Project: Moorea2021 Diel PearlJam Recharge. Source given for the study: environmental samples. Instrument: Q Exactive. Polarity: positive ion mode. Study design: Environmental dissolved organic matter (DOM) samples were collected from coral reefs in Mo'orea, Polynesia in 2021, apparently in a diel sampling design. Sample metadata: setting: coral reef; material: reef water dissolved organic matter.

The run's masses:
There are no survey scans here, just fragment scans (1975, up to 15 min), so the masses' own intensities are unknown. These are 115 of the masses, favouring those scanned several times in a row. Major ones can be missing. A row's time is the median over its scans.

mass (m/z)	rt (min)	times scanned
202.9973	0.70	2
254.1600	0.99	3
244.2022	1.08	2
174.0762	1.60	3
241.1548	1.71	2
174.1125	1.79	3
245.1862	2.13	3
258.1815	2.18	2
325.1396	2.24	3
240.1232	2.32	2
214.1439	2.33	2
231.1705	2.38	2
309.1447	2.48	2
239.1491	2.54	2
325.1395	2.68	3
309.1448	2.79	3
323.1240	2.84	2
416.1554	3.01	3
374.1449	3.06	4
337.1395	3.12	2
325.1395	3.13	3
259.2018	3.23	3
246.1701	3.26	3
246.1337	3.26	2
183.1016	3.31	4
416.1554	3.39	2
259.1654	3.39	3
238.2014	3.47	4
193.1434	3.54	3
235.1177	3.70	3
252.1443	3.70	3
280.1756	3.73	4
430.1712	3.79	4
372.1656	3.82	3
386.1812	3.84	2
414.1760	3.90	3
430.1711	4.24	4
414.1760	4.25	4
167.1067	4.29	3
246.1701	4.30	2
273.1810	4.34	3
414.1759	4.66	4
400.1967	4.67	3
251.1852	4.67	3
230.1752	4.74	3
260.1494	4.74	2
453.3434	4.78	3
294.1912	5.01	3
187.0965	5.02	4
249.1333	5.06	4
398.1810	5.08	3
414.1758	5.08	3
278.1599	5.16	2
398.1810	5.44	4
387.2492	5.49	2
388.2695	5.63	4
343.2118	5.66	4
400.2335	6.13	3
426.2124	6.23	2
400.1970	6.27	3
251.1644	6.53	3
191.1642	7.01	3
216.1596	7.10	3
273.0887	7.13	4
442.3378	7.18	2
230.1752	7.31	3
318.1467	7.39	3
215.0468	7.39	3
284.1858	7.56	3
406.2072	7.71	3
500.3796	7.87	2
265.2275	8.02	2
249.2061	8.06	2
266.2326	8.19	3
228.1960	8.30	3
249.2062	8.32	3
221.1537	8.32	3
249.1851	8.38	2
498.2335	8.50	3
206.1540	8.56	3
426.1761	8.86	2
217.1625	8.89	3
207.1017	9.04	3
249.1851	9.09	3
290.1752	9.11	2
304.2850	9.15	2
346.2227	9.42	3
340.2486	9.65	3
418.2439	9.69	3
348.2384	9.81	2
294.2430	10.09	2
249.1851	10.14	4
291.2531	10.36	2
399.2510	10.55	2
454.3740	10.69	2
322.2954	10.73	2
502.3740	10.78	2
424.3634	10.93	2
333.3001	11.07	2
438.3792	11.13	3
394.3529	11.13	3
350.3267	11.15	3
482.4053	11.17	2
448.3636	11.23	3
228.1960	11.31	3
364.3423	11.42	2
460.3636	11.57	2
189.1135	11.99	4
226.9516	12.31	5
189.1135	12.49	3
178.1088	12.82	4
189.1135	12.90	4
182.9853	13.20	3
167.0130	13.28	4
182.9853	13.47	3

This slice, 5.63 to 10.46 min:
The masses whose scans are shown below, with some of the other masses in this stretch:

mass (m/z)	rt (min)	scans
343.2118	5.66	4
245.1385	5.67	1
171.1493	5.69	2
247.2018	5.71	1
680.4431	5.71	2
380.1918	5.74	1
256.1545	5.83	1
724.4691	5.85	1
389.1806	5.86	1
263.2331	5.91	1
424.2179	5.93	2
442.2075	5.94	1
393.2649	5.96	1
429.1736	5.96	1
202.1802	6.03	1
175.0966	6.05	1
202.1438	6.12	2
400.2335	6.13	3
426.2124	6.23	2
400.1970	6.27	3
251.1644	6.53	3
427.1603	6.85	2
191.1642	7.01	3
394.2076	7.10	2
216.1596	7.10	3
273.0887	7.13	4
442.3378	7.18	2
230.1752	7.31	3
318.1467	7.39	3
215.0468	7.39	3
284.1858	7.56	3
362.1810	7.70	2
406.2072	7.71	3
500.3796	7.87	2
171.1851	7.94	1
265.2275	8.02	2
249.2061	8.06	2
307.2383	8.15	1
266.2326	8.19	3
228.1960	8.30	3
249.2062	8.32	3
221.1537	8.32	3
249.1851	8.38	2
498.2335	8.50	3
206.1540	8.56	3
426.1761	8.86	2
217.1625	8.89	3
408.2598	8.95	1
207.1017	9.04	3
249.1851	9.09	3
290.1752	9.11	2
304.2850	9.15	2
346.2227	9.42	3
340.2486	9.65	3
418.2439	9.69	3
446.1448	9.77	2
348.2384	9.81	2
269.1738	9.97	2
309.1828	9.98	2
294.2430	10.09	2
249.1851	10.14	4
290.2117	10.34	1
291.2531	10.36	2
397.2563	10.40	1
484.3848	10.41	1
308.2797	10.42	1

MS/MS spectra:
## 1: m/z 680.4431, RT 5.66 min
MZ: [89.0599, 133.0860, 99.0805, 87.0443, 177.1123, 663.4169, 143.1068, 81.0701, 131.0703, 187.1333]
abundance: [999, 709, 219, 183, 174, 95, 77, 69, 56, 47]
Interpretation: Tentatively OCCOCCOCCOCCOCCOCCOCCCCOCCOCCOCCOCCOCCOCCOCCO or a related isomer (C30H62O15, [M+NH4]+). (p = 0.52). Likely class: Organooxygen compounds.
Peaks: 81.0701 = C6H9+; 87.0443 = C4H7O2+; 89.0599 = C4H9O2+; 99.0805 = C6H11O+; 131.0703 = C6H11O3+; 133.0860 = C6H13O3+; 143.1068 = C8H15O2+; 177.1123 = C8H17O4+; 187.1333 = C10H19O3+; 663.4169 = C30H63O15+

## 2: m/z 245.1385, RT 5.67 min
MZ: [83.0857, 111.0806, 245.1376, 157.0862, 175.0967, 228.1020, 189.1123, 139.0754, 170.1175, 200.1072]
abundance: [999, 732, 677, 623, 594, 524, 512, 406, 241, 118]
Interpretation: Ion C12H21O5+, likely [M+H]+ of C12H20O5; structure open. (p = 0.84).
Peaks: 83.0857 = C6H11+; 111.0806 = C7H11O+; 139.0754 = C8H11O2+; 157.0862 = C8H13O3+; 175.0967 = C8H15O4+; 189.1123 = C9H17O4+; 245.1376 = C12H21O5+ (precursor)

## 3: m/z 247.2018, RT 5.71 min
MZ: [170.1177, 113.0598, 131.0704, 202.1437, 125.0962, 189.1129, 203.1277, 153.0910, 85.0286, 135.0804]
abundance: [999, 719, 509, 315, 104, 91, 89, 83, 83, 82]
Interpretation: Best ion formula, uncertain: C12H27N2O3+. This ion alone may not settle the call. (p = 0.74).
Peaks: 85.0286 = C4H5O2+; 113.0598 = C6H9O2+; 125.0962 = C8H13O+; 131.0704 = C6H11O3+; 135.0804 = C9H11O+; 170.1177 = C9H16NO2+; 202.1437 = C10H20NO3+

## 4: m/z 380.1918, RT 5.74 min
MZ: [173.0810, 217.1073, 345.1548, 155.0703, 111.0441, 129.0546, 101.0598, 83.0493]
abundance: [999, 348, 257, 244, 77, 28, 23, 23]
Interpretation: Likely O=C(O)CCCCC(=O)OCCOCCOC(=O)CCCCC(=O)O (C16H26O9, [M+NH4]+). (p = 0.79). Likely class: Carboxylic acids and derivatives.
Peaks: 111.0441 = C6H7O2+; 155.0703 = C8H11O3+; 173.0810 = C8H13O4+; 217.1073 = C10H17O5+; 345.1548 = C16H25O8+
Possible structures for C16H26O9 [M+NH4]+ (probability): 79% O=C(O)CCCCC(=O)OCCOCCOC(=O)CCCCC(=O)O; 21% something else

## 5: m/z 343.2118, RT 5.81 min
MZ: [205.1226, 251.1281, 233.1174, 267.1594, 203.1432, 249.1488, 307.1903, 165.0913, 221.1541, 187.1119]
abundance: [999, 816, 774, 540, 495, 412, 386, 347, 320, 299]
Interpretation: Best ion formula, uncertain: C18H31O6+. (p = 0.81).
Peaks: 165.0913 = C10H13O2+; 187.1119 = C13H15O+; 221.1541 = C14H21O2+; 249.1488 = C15H21O3+; 267.1594 = C15H23O4+; 307.1903 = C18H27O4+

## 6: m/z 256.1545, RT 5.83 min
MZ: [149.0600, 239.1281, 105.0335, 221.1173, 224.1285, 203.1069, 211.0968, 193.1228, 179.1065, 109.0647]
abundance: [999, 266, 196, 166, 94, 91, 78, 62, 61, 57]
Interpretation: Ion C13H22NO4+, likely [M+NH4]+ of C13H18O4; structure open. Much of the strong signal is not assigned to this ion.

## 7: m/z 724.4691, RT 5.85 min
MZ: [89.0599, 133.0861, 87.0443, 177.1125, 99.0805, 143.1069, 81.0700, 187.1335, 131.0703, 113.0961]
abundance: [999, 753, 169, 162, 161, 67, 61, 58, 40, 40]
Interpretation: Best ion formula, uncertain: C32H70NO16+. (p = 0.59).
Peaks: 81.0700 = C6H9+; 87.0443 = C4H7O2+; 89.0599 = C4H9O2+; 99.0805 = C6H11O+; 131.0703 = C6H11O3+; 133.0861 = C6H13O3+; 143.1069 = C8H15O2+; 177.1125 = C8H17O4+; 187.1335 = C10H19O3+
Possible structures for C32H66O16 [M+NH4]+ (probability): 11% OCCOCCOCCOCCOCCOCCOCCOCCCCOCCOCCOCCOCCOCCOCCOCCO (in silico); 4% CCOCCOCCOCCOCCOCCOCCOCCOCCOCCOCCOCCOCCOCCOCCOCCO; 85% something else

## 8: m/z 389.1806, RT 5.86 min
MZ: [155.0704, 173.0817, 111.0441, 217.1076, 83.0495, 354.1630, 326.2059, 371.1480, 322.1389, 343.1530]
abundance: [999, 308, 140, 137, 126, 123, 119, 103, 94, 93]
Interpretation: Best ion formula, uncertain: C18H29O9+. (p = 0.57).
Peaks: 83.0495 = C5H7O+; 111.0441 = C6H7O2+; 155.0704 = C8H11O3+; 173.0817 = C8H13O4+; 217.1076 = C10H17O5+

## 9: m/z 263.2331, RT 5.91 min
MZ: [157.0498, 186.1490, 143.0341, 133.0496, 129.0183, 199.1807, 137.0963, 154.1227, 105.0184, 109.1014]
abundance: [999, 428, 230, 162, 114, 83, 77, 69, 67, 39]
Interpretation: No annotation.

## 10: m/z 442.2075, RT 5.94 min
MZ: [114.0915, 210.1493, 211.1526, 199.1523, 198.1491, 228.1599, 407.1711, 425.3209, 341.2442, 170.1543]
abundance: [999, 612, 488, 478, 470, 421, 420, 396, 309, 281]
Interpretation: The ion is C21H32NO9+. This scan alone may not settle the call. (p = 0.97).
Peaks: 170.1543 = C10H20NO+; 198.1491 = C11H20NO2+; 210.1493 = C12H20NO2+; 228.1599 = C12H22NO3+; 407.1711 = C21H27O8+

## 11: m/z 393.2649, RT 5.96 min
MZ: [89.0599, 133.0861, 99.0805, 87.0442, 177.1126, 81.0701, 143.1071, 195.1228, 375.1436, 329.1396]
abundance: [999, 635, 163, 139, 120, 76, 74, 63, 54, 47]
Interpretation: Small ions: 143.1071 C8H15O2+, 133.0861 C6H13O3+, 99.0805 C6H11O+, 89.0599 C4H9O2+, 87.0442 C4H7O2+, 81.0701 C6H9+. Possible markers: 133.0861 (polyethylene glycol unit), 89.0599 (polyethylene glycol unit). Ranked ion formulas (unconfirmed): C23H37O5+, score 0.33. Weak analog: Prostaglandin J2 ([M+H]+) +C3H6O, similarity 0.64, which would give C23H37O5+.

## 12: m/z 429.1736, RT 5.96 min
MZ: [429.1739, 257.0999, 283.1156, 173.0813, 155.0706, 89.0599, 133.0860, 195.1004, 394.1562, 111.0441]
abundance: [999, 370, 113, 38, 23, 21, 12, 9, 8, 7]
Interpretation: Tentatively O=C(O)CCCCC(=O)OCCOCCOCCOC(=O)CCCCC(=O)O or a related isomer (C18H30O10, [M+Na]+). (p = 0.51).
Peaks: 89.0599 = C4H9O2+; 155.0706 = C8H11O3+; 173.0813 = C8H13O4+; 257.0999 = C10H18NaO6+; 283.1156 = C12H20NaO6+; 429.1739 = C18H30NaO10+ (precursor)
Possible structures for C18H30O10 [M+Na]+ (probability): 38% O=C(O)CCCCC(=O)OCCOCCOCCOC(=O)CCCCC(=O)O; 62% something else

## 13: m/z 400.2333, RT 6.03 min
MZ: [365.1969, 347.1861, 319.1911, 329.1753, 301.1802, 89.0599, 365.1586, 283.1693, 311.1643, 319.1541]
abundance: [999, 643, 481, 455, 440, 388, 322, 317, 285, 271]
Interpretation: Ion C20H34NO7+, likely [M+NH4]+ of C20H30O7; structure open. (p = 0.88).
Peaks: 89.0599 = C4H9O2+; 283.1693 = C19H23O2+; 301.1802 = C19H25O3+; 311.1643 = C20H23O3+; 319.1541 = C18H23O5+; 319.1911 = C19H27O4+; 329.1753 = C20H25O4+; 347.1861 = C20H27O5+; 365.1969 = C20H29O6+

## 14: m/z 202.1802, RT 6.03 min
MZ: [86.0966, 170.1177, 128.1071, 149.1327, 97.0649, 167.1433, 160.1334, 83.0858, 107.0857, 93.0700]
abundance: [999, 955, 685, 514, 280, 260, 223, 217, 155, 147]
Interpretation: Ion C11H24NO2+, likely [M+H]+ of C11H23NO2; structure open. (p = 0.71).
Peaks: 83.0858 = C6H11+; 86.0966 = C5H12N+; 93.0700 = C7H9+; 97.0649 = C6H9O+; 107.0857 = C8H11+; 128.1071 = C7H14NO+; 149.1327 = C11H17+; 160.1334 = C8H18NO2+; 167.1433 = C11H19O+
Possible structures for C11H23NO2 [M+H]+ (probability): 10% 3-hydroxyundecanamide, CCCCCCCCC(O)CC(N)=O; 7% 11-hydroxyundecanamide, NC(=O)CCCCCCCCCCO; 83% something else

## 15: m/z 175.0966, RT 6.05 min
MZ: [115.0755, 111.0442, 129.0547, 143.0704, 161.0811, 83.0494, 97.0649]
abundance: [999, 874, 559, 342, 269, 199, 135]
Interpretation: Likely Dimethyl adipate, COC(=O)CCCCC(=O)OC (C8H14O4, [M+H]+). (p = 0.75). Likely class: Fatty Acyls.
Peaks: 83.0494 = C5H7O+; 97.0649 = C6H9O+; 111.0442 = C6H7O2+; 115.0755 = C6H11O2+; 129.0547 = C6H9O3+; 143.0704 = C7H11O3+; 161.0811 = C7H13O4+
Possible structures for C8H14O4 [M+H]+ (probability): 75% Dimethyl adipate, COC(=O)CCCCC(=O)OC; 25% something else

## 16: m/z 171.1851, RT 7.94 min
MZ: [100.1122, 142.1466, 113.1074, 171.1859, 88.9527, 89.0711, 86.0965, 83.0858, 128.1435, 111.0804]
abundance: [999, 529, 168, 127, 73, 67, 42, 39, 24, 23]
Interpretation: Ion C10H23N2+, likely [M+H]+ of C10H22N2; structure open. (p = 0.87).
Peaks: 86.0965 = C5H12N+; 100.1122 = C6H14N+; 113.1074 = C6H13N2+; 171.1859 = C10H23N2+ (precursor)
Possible structures for C10H22N2 [M+H]+ (probability): 17% N,N,N',N'-tetraethylethene-1,2-diamine, CCN(C=CN(CC)CC)CC; 83% something else

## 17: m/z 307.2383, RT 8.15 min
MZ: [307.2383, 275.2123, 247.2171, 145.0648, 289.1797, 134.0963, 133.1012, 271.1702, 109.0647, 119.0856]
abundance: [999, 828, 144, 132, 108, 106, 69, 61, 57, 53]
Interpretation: Precursor loses CH4O to 275.2123, C2H4O2 to 247.2171. Small ions: 134.0963 C9H12N+, 133.1012 C10H13+, 119.0856 C9H11+, 109.0647 C7H9O+. Ranked ion formulas (unconfirmed): C18H31N2O2+, score 0.47.

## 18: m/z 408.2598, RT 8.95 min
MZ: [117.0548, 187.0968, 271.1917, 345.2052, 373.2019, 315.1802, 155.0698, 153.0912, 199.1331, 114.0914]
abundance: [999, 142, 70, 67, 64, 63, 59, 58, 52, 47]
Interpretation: Ion C19H38NO8+, likely [M+NH4]+ of C19H34O8; structure open. (p = 0.92). Likely class: Fatty Acyls. This scan alone may not settle the call.
Peaks: 117.0548 = C5H9O3+; 153.0912 = C9H13O2+; 155.0698 = C8H11O3+; 187.0968 = C9H15O4+; 199.1331 = C11H19O3+; 315.1802 = C16H27O6+

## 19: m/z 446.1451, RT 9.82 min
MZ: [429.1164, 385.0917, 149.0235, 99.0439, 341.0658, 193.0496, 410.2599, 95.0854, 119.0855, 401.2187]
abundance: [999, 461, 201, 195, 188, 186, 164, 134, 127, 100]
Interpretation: Ion C22H24NO9+, likely [M+NH4]+ of C22H20O9; structure open. (p = 0.94).
Peaks: 95.0854 = C7H11+; 99.0439 = C5H7O2+; 119.0855 = C9H11+; 149.0235 = C8H5O3+; 193.0496 = C10H9O4+; 341.0658 = C18H13O7+; 385.0917 = C20H17O8+
Possible structures for C22H20O9 [M+NH4]+ (probability): 26% O=C1OCCOCCOC(=O)c2ccc(cc2)C(=O)OCCOC(=O)c2ccc1cc2; 12% O=C1OCCOCCOC(=O)c2cccc(c2)C(=O)OCCOC(=O)c2cccc1c2; 9% O=C1OCCOCCOC(=O)c2ccccc2C(=O)OCCOC(=O)c2ccccc21; 53% something else

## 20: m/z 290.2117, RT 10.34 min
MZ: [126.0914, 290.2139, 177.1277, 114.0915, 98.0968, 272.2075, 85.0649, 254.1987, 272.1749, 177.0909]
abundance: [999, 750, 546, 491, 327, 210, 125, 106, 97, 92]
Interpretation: Ranked ion formulas (unconfirmed): C18H28NO2+, score 0.85. Top candidate: [M+H]+ of C18H27NO2. Assuming C18H28NO2+: peaks explained: 177.1277 C12H17O+, 177.0909 C11H13O2+, 126.0914 C7H12NO+, 114.0915 C6H12NO+, 98.0968 C6H12N+, 85.0649 C5H9O+.

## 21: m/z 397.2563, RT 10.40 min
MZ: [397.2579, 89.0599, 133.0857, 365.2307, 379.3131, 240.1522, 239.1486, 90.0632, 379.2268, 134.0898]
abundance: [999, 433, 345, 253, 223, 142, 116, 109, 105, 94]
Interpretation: Ion C20H38NaO6+, likely [M+Na]+ of C20H38O6; structure open. This scan alone may not settle the call. (p = 0.89).
Peaks: 89.0599 = C4H9O2+; 133.0857 = C6H13O3+; 239.1486 = C10H23O6+; 365.2307 = C19H34NaO5+; 397.2579 = C20H38NaO6+ (precursor)

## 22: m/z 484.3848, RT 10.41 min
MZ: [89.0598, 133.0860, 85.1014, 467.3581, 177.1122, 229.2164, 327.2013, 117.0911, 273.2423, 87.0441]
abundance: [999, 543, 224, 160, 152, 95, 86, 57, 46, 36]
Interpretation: Tentatively CCCCCCCCCCOCCOCCOCCOCCOCCOCCOCCO or a related isomer (C24H50O8, [M+NH4]+). (p = 0.66). Likely class: Organooxygen compounds.
Peaks: 85.1014 = C6H13+; 89.0598 = C4H9O2+; 117.0911 = C6H13O2+; 133.0860 = C6H13O3+; 177.1122 = C8H17O4+; 229.2164 = C14H29O2+; 327.2013 = C14H31O8+; 467.3581 = C24H51O8+

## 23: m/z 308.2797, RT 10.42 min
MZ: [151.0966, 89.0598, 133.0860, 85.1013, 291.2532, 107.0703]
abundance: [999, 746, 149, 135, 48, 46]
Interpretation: Tentatively 2-[2-(2-decoxyethoxy)ethoxy]ethanol, CCCCCCCCCCOCCOCCOCCO or a related isomer (C16H34O4, [M+NH4]+). (p = 0.56). Likely class: Organooxygen compounds.
Peaks: 85.1013 = C6H13+; 107.0703 = C4H11O3+; 151.0966 = C6H15O4+; 291.2532 = C16H35O4+

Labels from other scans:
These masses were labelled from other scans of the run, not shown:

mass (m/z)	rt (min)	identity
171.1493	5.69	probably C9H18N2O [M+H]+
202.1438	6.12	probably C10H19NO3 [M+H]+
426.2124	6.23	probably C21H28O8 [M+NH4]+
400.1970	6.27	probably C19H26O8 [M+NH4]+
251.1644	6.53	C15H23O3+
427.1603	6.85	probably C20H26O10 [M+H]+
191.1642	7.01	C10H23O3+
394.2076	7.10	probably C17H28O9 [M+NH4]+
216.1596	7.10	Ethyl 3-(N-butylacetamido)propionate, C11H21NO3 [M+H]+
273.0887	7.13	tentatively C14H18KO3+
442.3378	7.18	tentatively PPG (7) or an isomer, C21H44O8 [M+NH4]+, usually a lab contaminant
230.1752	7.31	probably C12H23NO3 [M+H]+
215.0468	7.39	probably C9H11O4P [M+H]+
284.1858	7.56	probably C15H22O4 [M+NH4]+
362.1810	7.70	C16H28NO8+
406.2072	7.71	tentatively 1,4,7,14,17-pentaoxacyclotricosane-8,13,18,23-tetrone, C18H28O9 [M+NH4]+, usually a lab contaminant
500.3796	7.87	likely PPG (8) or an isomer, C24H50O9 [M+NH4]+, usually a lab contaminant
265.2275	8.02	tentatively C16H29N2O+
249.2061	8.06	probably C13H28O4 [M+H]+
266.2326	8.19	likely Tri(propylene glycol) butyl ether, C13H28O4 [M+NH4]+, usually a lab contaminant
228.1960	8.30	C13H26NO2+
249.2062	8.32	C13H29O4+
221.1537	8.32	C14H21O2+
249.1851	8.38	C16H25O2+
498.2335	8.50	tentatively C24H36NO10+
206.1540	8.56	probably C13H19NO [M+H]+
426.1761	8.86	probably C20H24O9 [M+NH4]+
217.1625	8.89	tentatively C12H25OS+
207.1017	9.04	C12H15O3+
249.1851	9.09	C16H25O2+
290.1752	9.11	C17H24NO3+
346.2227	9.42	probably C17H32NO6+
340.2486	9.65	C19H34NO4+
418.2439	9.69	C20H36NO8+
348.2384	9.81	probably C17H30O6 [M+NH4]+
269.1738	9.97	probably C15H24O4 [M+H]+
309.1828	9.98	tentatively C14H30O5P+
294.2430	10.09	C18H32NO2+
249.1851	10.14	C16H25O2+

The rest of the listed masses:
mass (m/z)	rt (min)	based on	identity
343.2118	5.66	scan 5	tentatively C18H31O6+
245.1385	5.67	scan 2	probably C12H20O5 [M+H]+
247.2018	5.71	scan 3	tentatively C12H27N2O3+
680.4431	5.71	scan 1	tentatively OCCOCCOCCOCCOCCOCCOCCCCOCCOCCOCCOCCOCCOCCOCCO or an isomer, C30H62O15 [M+NH4]+, usually a lab contaminant
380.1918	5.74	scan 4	likely O=C(O)CCCCC(=O)OCCOCCOC(=O)CCCCC(=O)O, C16H26O9 [M+NH4]+, usually a lab contaminant
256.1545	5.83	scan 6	probably C13H18O4 [M+NH4]+ (the spectrum may be mixed)
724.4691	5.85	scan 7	tentatively C32H70NO16+, in a PEG-type series, so probably a contaminant
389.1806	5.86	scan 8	tentatively C18H29O9+
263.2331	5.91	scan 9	not assigned
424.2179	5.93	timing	probably [M+NH4]+ of the molecule that gives 429.1736 (tentatively O=C(O)CCCCC(=O)OCCOCCOCCOC(=O)CCCCC(=O)O or an isomer), usually a lab contaminant
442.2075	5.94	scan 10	probably C21H32NO9+
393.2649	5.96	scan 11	not assigned
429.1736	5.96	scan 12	tentatively O=C(O)CCCCC(=O)OCCOCCOCCOC(=O)CCCCC(=O)O or an isomer, C18H30O10 [M+Na]+, usually a lab contaminant
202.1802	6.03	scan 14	probably C11H23NO2 [M+H]+
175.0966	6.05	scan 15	likely Dimethyl adipate, C8H14O4 [M+H]+, usually a lab contaminant
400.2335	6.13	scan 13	probably C20H30O7 [M+NH4]+
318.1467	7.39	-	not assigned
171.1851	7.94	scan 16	probably C10H22N2 [M+H]+
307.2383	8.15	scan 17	not assigned
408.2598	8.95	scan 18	probably C19H34O8 [M+NH4]+
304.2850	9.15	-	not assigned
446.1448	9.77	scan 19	probably C22H20O9 [M+NH4]+
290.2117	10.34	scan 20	not assigned
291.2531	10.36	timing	probably [M+H]+ of the molecule that gives 308.2797 (tentatively 2-[2-(2-decoxyethoxy)ethoxy]ethanol or an isomer), usually a lab contaminant
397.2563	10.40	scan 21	probably C20H38O6 [M+Na]+
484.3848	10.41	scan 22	tentatively CCCCCCCCCCOCCOCCOCCOCCOCCOCCOCCO or an isomer, C24H50O8 [M+NH4]+, usually a lab contaminant
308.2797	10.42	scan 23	tentatively 2-[2-(2-decoxyethoxy)ethoxy]ethanol or an isomer, C16H34O4 [M+NH4]+, usually a lab contaminant

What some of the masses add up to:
- At 5.96 min, 2 masses probably come from one molecule, tentatively O=C(O)CCCCC(=O)OCCOCCOCCOC(=O)CCCCC(=O)O or an isomer (C18H30O10), usually a lab contaminant: 429.1736 [M+Na]+ and 424.2179 [M+NH4]+.
- At 10.42 min, 2 masses probably come from one molecule, tentatively 2-[2-(2-decoxyethoxy)ethoxy]ethanol or an isomer (C16H34O4), usually a lab contaminant: 308.2797 [M+NH4]+ and 291.2531 [M+H]+.